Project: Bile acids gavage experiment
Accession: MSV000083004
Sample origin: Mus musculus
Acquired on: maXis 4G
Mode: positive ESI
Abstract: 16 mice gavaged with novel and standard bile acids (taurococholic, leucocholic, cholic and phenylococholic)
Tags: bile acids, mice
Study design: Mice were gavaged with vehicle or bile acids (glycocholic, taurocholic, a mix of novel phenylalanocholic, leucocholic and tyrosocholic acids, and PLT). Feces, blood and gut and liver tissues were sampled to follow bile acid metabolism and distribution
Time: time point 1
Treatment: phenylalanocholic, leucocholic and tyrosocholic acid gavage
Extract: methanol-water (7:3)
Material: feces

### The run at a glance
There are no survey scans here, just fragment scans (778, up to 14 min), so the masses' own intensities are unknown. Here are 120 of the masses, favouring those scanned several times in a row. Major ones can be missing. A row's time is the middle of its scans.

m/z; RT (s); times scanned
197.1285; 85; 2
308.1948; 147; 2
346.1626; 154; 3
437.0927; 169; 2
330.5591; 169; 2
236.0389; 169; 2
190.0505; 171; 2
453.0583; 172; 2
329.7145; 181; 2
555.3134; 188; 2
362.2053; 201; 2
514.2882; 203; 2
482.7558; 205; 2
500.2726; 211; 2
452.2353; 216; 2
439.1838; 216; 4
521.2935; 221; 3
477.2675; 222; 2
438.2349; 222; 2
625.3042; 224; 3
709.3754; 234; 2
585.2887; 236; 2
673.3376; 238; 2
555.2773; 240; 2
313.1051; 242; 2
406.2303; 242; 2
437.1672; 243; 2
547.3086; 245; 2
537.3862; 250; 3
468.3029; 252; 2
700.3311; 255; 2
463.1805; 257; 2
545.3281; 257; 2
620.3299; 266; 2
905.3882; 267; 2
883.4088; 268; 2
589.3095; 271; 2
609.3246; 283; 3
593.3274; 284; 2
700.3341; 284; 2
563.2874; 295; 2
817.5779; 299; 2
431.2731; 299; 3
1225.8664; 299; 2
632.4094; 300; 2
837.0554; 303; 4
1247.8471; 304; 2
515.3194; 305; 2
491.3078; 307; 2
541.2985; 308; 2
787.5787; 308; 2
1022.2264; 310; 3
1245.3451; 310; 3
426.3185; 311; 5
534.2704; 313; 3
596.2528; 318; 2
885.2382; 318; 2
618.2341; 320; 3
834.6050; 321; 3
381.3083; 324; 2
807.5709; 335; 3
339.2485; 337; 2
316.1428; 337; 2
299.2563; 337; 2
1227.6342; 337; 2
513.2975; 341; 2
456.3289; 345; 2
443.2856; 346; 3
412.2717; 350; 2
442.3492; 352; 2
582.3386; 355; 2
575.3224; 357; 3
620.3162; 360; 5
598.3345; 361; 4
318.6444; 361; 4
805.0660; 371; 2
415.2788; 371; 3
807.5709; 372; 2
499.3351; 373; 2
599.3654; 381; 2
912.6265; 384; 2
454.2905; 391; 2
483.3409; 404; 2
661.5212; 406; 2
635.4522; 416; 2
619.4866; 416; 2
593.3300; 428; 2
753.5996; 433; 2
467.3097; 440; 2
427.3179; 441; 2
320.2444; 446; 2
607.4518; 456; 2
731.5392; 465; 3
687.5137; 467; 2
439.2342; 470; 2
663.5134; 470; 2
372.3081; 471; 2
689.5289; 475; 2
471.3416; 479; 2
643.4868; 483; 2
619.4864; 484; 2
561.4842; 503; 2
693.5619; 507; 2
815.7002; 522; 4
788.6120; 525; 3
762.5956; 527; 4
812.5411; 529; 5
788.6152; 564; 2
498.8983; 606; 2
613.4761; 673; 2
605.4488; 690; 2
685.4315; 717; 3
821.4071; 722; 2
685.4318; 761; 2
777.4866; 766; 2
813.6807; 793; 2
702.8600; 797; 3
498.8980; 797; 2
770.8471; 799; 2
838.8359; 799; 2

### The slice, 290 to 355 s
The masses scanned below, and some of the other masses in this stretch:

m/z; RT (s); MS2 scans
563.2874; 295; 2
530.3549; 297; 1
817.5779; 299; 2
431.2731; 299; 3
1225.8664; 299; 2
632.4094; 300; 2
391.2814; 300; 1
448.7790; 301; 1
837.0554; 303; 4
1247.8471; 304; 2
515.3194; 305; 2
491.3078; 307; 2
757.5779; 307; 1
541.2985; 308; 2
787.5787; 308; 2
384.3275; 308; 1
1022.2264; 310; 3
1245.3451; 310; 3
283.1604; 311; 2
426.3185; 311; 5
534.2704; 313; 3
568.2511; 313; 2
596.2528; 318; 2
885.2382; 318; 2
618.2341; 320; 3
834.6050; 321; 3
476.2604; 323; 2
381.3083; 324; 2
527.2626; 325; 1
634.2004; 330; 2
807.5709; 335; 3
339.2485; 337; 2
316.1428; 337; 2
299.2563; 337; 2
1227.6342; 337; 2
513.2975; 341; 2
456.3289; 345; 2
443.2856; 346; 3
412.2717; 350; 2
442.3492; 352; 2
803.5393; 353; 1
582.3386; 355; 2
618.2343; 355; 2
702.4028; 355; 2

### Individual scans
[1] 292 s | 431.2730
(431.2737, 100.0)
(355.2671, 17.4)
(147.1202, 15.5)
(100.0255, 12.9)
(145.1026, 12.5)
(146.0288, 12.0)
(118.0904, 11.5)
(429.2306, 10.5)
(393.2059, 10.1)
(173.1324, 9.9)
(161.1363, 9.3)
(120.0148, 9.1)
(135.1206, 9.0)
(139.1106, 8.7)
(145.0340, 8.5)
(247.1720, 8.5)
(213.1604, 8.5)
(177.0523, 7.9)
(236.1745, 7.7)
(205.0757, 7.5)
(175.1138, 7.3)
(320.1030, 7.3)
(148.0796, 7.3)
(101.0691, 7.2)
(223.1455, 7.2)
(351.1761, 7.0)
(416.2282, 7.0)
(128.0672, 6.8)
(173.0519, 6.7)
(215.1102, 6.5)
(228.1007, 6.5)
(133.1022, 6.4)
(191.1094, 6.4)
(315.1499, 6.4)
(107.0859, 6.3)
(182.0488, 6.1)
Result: Best ion formula, uncertain: C24H40NaO5+. This scan alone may not settle the call.

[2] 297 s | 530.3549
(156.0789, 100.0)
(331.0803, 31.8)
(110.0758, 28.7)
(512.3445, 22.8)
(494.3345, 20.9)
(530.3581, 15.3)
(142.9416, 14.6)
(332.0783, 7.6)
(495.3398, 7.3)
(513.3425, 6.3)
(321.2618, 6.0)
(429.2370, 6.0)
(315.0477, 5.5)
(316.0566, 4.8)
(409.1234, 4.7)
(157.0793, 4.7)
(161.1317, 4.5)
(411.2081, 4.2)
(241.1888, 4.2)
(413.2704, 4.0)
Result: [M+H]+ of C30H47N3O5; probably His-CDCA, CC(CCC(=O)NC(Cc1cnc[nH]1)C(=O)O)C1CCC2C3C(O)CC4CC(O)CCC4(C)C3CCC12C or a near isomer.

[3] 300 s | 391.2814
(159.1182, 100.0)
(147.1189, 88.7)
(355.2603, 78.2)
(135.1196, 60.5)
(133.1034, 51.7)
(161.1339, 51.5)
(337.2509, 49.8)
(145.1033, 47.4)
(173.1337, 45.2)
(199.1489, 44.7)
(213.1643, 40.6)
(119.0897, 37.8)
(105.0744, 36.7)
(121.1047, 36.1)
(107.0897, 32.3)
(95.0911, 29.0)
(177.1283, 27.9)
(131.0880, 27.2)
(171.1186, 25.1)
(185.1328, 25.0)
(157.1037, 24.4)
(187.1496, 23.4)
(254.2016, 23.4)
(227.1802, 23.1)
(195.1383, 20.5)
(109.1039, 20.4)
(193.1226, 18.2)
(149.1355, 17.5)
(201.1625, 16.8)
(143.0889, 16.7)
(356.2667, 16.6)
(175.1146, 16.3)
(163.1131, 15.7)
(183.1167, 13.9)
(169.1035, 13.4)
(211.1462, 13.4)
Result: Composition C24H39O4+; not identified further. This scan alone may not settle the call.

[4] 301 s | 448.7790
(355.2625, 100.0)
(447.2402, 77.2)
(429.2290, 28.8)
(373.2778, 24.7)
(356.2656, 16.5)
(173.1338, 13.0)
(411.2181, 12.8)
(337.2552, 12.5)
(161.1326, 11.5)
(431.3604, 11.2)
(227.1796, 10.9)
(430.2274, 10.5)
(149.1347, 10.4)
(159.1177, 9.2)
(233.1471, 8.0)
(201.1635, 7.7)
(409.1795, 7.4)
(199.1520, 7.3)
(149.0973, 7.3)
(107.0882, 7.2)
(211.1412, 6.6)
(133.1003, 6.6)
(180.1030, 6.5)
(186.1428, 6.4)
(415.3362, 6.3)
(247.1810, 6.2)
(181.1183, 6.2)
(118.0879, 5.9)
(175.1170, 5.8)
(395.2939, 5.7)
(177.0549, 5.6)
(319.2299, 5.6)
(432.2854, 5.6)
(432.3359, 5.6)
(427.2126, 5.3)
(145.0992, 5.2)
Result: Small ions: 173.1338 C13H17+, 161.1326 C12H17+, 159.1177 C12H15+, 149.0973 C10H13O+.

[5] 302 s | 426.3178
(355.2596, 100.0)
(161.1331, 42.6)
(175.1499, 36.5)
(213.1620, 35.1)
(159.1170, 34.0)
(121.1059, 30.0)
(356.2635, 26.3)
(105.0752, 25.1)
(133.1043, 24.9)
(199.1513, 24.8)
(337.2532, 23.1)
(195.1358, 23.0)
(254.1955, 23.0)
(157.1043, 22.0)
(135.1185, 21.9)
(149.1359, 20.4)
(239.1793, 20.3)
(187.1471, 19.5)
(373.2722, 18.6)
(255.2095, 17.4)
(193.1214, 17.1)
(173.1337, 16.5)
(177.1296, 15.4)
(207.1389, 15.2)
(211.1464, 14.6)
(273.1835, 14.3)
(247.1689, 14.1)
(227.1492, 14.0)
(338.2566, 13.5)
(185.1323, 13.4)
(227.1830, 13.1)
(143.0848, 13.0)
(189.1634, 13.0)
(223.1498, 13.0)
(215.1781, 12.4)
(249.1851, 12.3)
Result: Likely formula C24H40O5 ([M+NH4]+, ion C24H44NO5+). Some main peaks are unassigned, so the spectrum may be mixed.

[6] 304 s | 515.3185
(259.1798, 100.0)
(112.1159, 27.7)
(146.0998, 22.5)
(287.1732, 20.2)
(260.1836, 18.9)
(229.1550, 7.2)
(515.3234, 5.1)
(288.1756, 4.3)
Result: Likely formula C28H42N4O5 ([M+H]+, ion C28H43N4O5+). Likely class: Carboxylic acids and derivatives.
Peak assignments:
515.3234: precursor
259.1798: C16H23N2O+
229.1550: C11H21N2O3+

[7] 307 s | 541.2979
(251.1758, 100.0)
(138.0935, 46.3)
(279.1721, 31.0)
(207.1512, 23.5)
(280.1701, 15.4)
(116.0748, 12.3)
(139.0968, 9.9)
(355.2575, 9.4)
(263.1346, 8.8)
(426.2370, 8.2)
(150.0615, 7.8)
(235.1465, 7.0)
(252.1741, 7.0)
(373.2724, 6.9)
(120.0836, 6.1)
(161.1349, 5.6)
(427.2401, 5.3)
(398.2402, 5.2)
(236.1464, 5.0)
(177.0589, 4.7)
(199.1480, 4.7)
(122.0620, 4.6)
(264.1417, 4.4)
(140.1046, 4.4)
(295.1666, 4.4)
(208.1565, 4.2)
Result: Best ion formula, uncertain: C29H41N4O6+. This scan alone may not settle the call.
Peak assignments:
427.2401: C28H31N2O2+
426.2370: C24H32N3O4+
295.1666: C15H23N2O4+
280.1701: C19H22NO+
279.1721: C15H23N2O3+
263.1346: C9H19N4O5+
252.1741: C18H22N+
251.1758: C14H23N2O2+
199.1480: C15H19+

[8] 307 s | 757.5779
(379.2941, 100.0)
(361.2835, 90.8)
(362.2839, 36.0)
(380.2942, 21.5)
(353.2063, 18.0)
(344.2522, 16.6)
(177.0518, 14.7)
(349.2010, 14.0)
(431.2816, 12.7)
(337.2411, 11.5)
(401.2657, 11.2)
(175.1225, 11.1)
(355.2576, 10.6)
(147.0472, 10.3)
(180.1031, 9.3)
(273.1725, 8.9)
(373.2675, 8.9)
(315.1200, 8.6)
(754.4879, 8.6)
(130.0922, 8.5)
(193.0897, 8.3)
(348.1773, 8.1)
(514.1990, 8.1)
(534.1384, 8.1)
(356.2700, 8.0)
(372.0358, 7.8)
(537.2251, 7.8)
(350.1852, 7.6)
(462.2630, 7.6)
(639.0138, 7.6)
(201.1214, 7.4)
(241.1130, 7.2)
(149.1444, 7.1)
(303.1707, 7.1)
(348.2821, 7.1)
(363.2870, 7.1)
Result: Possibly a dimer of the ion at 379.2941. Tentative formulas, best first: C42H82N2O7P+ 0.12.

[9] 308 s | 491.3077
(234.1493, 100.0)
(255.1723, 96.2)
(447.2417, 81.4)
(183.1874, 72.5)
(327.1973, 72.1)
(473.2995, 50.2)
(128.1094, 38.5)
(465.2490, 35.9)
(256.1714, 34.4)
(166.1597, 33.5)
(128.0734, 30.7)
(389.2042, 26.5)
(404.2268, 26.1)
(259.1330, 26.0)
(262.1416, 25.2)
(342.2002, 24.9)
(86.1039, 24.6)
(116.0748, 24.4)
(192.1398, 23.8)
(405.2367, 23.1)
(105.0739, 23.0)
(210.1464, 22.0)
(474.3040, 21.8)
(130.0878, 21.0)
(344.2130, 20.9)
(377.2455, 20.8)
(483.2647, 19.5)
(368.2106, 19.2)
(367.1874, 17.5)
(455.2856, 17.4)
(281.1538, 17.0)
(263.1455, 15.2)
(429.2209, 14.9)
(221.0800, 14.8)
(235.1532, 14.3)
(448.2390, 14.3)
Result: Best ion formula, uncertain: C27H43N2O6+.
Peak assignments:
473.2995: C27H41N2O5+ loss of H2O
405.2367: C22H33N2O5+ loss of C5H10O
367.1874: C18H27N2O6+
344.2130: C25H28O+•
342.2002: C25H26O+•
327.1973: C21H27O3+
263.1455: C19H19O+
259.1330: C16H19O3+
256.1714: C17H22NO+
255.1723: C13H23N2O3+
234.1493: C14H20NO2+
221.0800: C12H13O4+
192.1398: C12H18NO+
166.1597: C11H20N+

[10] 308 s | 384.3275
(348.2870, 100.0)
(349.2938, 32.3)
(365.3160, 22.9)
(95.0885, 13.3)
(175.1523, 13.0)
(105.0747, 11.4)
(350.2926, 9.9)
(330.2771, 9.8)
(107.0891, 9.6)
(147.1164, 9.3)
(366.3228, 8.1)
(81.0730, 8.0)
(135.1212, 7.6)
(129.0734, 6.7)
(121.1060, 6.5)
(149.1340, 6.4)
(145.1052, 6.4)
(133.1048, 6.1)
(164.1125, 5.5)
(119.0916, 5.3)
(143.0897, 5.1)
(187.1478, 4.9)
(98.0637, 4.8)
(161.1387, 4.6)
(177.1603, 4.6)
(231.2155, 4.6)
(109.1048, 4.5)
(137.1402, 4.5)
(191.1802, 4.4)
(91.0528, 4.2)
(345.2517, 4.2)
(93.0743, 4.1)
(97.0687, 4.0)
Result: Mass differences fit H2O + NH3 to 349.2938. Tentative formulas, best first: C23H46NOS+ 0.08.

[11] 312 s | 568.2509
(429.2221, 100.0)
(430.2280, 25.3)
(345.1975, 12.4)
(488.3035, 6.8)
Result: Likely formula C26H43NO9S ([M+Na]+, ion C26H43NNaO9S+). Another ion of the same compound would help confirm this.
Peak assignments:
429.2221: C23H34NaO6+

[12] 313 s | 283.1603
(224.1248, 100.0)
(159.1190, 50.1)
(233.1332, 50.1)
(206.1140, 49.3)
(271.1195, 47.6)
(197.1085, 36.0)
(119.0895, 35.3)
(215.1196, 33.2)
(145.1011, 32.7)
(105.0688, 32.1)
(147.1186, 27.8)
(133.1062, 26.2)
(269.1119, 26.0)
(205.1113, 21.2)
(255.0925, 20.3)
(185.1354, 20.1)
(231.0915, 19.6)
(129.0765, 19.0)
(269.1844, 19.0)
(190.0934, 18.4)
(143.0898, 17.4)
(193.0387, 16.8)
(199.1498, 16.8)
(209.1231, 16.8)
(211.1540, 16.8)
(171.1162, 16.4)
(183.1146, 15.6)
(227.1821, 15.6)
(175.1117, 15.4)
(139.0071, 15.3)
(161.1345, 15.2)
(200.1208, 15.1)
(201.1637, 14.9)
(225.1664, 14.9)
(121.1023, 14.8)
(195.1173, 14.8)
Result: Small ions: 121.1023 C9H13+.

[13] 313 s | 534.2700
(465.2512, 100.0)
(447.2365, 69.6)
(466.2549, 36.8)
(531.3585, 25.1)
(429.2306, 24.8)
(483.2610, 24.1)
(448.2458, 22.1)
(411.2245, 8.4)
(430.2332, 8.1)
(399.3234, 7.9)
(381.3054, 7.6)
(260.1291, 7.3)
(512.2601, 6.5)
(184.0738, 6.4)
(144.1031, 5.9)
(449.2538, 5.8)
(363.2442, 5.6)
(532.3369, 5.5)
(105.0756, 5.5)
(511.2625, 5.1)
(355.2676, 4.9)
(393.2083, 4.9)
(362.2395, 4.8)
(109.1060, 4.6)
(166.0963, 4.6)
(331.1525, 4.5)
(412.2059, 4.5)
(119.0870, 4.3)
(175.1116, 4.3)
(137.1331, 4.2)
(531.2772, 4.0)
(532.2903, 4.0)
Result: Small ions: 144.1031 C7H14NO2+. Tentative formulas, best first: C25H44NO9S+ 0.17.

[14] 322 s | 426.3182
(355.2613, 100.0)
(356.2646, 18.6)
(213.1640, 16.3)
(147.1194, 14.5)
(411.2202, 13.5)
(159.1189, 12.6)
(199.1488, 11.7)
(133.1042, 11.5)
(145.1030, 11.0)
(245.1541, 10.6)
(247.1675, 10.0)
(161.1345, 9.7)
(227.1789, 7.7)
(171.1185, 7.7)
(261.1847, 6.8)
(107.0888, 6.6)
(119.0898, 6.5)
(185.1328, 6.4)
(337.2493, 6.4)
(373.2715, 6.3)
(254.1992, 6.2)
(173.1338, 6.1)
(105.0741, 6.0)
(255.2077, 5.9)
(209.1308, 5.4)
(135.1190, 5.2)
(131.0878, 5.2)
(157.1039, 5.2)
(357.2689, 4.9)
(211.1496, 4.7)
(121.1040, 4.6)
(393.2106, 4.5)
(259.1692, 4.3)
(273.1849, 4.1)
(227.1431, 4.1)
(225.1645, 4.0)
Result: Level 2: cholic acid | C24H40O5 | [M+NH4]+ | CC(CCC(=O)O)C1CCC2C3C(O)CC4CC(O)CCC4(C)C3CC(O)C12C.
Peak assignments:
355.2613: C24H35O2+
227.1789: C17H23+
227.1431: C16H19O+
213.1640: C16H21+
211.1496: C16H19+
199.1488: C15H19+
185.1328: C14H17+
173.1338: C13H17+
171.1185: C13H15+

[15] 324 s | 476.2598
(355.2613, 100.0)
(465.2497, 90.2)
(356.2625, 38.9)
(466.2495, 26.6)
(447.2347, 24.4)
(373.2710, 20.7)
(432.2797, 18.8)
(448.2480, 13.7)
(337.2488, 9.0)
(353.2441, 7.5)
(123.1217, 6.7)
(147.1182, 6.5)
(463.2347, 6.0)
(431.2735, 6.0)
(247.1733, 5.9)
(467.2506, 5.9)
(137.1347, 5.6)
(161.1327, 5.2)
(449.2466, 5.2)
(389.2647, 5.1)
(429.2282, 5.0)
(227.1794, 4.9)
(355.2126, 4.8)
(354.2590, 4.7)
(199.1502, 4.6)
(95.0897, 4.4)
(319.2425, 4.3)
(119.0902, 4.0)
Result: Small ions: 161.1327 C12H17+, 147.1182 C11H15+.

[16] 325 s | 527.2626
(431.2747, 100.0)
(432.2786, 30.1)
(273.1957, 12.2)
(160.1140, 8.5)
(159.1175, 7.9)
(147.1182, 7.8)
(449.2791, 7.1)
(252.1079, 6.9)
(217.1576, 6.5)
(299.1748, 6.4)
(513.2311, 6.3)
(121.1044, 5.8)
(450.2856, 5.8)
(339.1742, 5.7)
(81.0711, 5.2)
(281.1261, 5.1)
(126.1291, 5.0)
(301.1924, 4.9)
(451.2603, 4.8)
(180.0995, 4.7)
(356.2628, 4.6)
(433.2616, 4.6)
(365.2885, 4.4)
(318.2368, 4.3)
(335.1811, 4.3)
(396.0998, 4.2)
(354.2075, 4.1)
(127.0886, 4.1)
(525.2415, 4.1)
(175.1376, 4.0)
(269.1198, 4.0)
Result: Small ions: 159.1175 C12H15+, 147.1182 C11H15+, 126.1291 C8H16N+, 81.0711 C6H9+.

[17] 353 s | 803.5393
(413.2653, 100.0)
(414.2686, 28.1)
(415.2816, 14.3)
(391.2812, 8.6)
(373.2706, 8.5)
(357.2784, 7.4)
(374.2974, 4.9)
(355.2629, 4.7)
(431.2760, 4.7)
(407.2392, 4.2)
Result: Composition C48H76NaO8+; not identified further. Likely class: Steroids and steroid derivatives.
Peak assignments:
415.2816: C24H40NaO4+
413.2653: C24H38NaO4+
391.2812: C22H40NaO4+
373.2706: C22H38NaO3+

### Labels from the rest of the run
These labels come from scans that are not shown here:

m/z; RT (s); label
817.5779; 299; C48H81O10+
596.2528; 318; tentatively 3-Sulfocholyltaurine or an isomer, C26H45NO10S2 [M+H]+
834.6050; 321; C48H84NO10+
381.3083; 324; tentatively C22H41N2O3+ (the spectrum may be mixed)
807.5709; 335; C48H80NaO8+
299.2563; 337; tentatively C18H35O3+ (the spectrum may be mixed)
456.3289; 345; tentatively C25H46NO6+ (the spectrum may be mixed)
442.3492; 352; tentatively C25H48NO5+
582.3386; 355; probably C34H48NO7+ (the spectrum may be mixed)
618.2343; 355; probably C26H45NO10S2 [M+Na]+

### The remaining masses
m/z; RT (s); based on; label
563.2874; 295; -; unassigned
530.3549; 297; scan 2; likely His-CDCA or an isomer, C30H47N3O5 [M+H]+
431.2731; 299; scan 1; tentatively C24H40NaO5+
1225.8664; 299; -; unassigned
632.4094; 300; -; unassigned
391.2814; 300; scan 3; probably C24H39O4+
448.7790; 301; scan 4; unassigned
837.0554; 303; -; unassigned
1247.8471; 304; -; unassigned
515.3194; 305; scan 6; probably C28H42N4O5 [M+H]+
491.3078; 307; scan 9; tentatively C27H43N2O6+
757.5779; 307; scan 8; unassigned
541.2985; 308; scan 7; tentatively C29H41N4O6+
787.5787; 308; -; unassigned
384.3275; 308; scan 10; unassigned
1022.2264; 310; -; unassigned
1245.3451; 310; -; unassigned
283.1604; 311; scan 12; unassigned
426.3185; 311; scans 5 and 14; putatively cholic acid, C24H40O5 [M+NH4]+
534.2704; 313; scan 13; unassigned
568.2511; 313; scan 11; probably C26H43NO9S [M+Na]+
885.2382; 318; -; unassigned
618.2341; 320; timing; probably [M+Na]+ of the molecule that gives 596.2528 (tentatively 3-Sulfocholyltaurine or an isomer)
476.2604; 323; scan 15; unassigned
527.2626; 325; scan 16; unassigned
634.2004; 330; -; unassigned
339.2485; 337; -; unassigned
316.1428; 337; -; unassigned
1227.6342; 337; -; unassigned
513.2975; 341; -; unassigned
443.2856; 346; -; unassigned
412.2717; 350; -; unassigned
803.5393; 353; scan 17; C48H76NaO8+
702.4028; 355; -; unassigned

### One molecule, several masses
- At 318 s, 2 masses probably come from one molecule, tentatively 3-Sulfocholyltaurine or an isomer (C26H45NO10S2): 596.2528 [M+H]+ and 618.2341 [M+Na]+.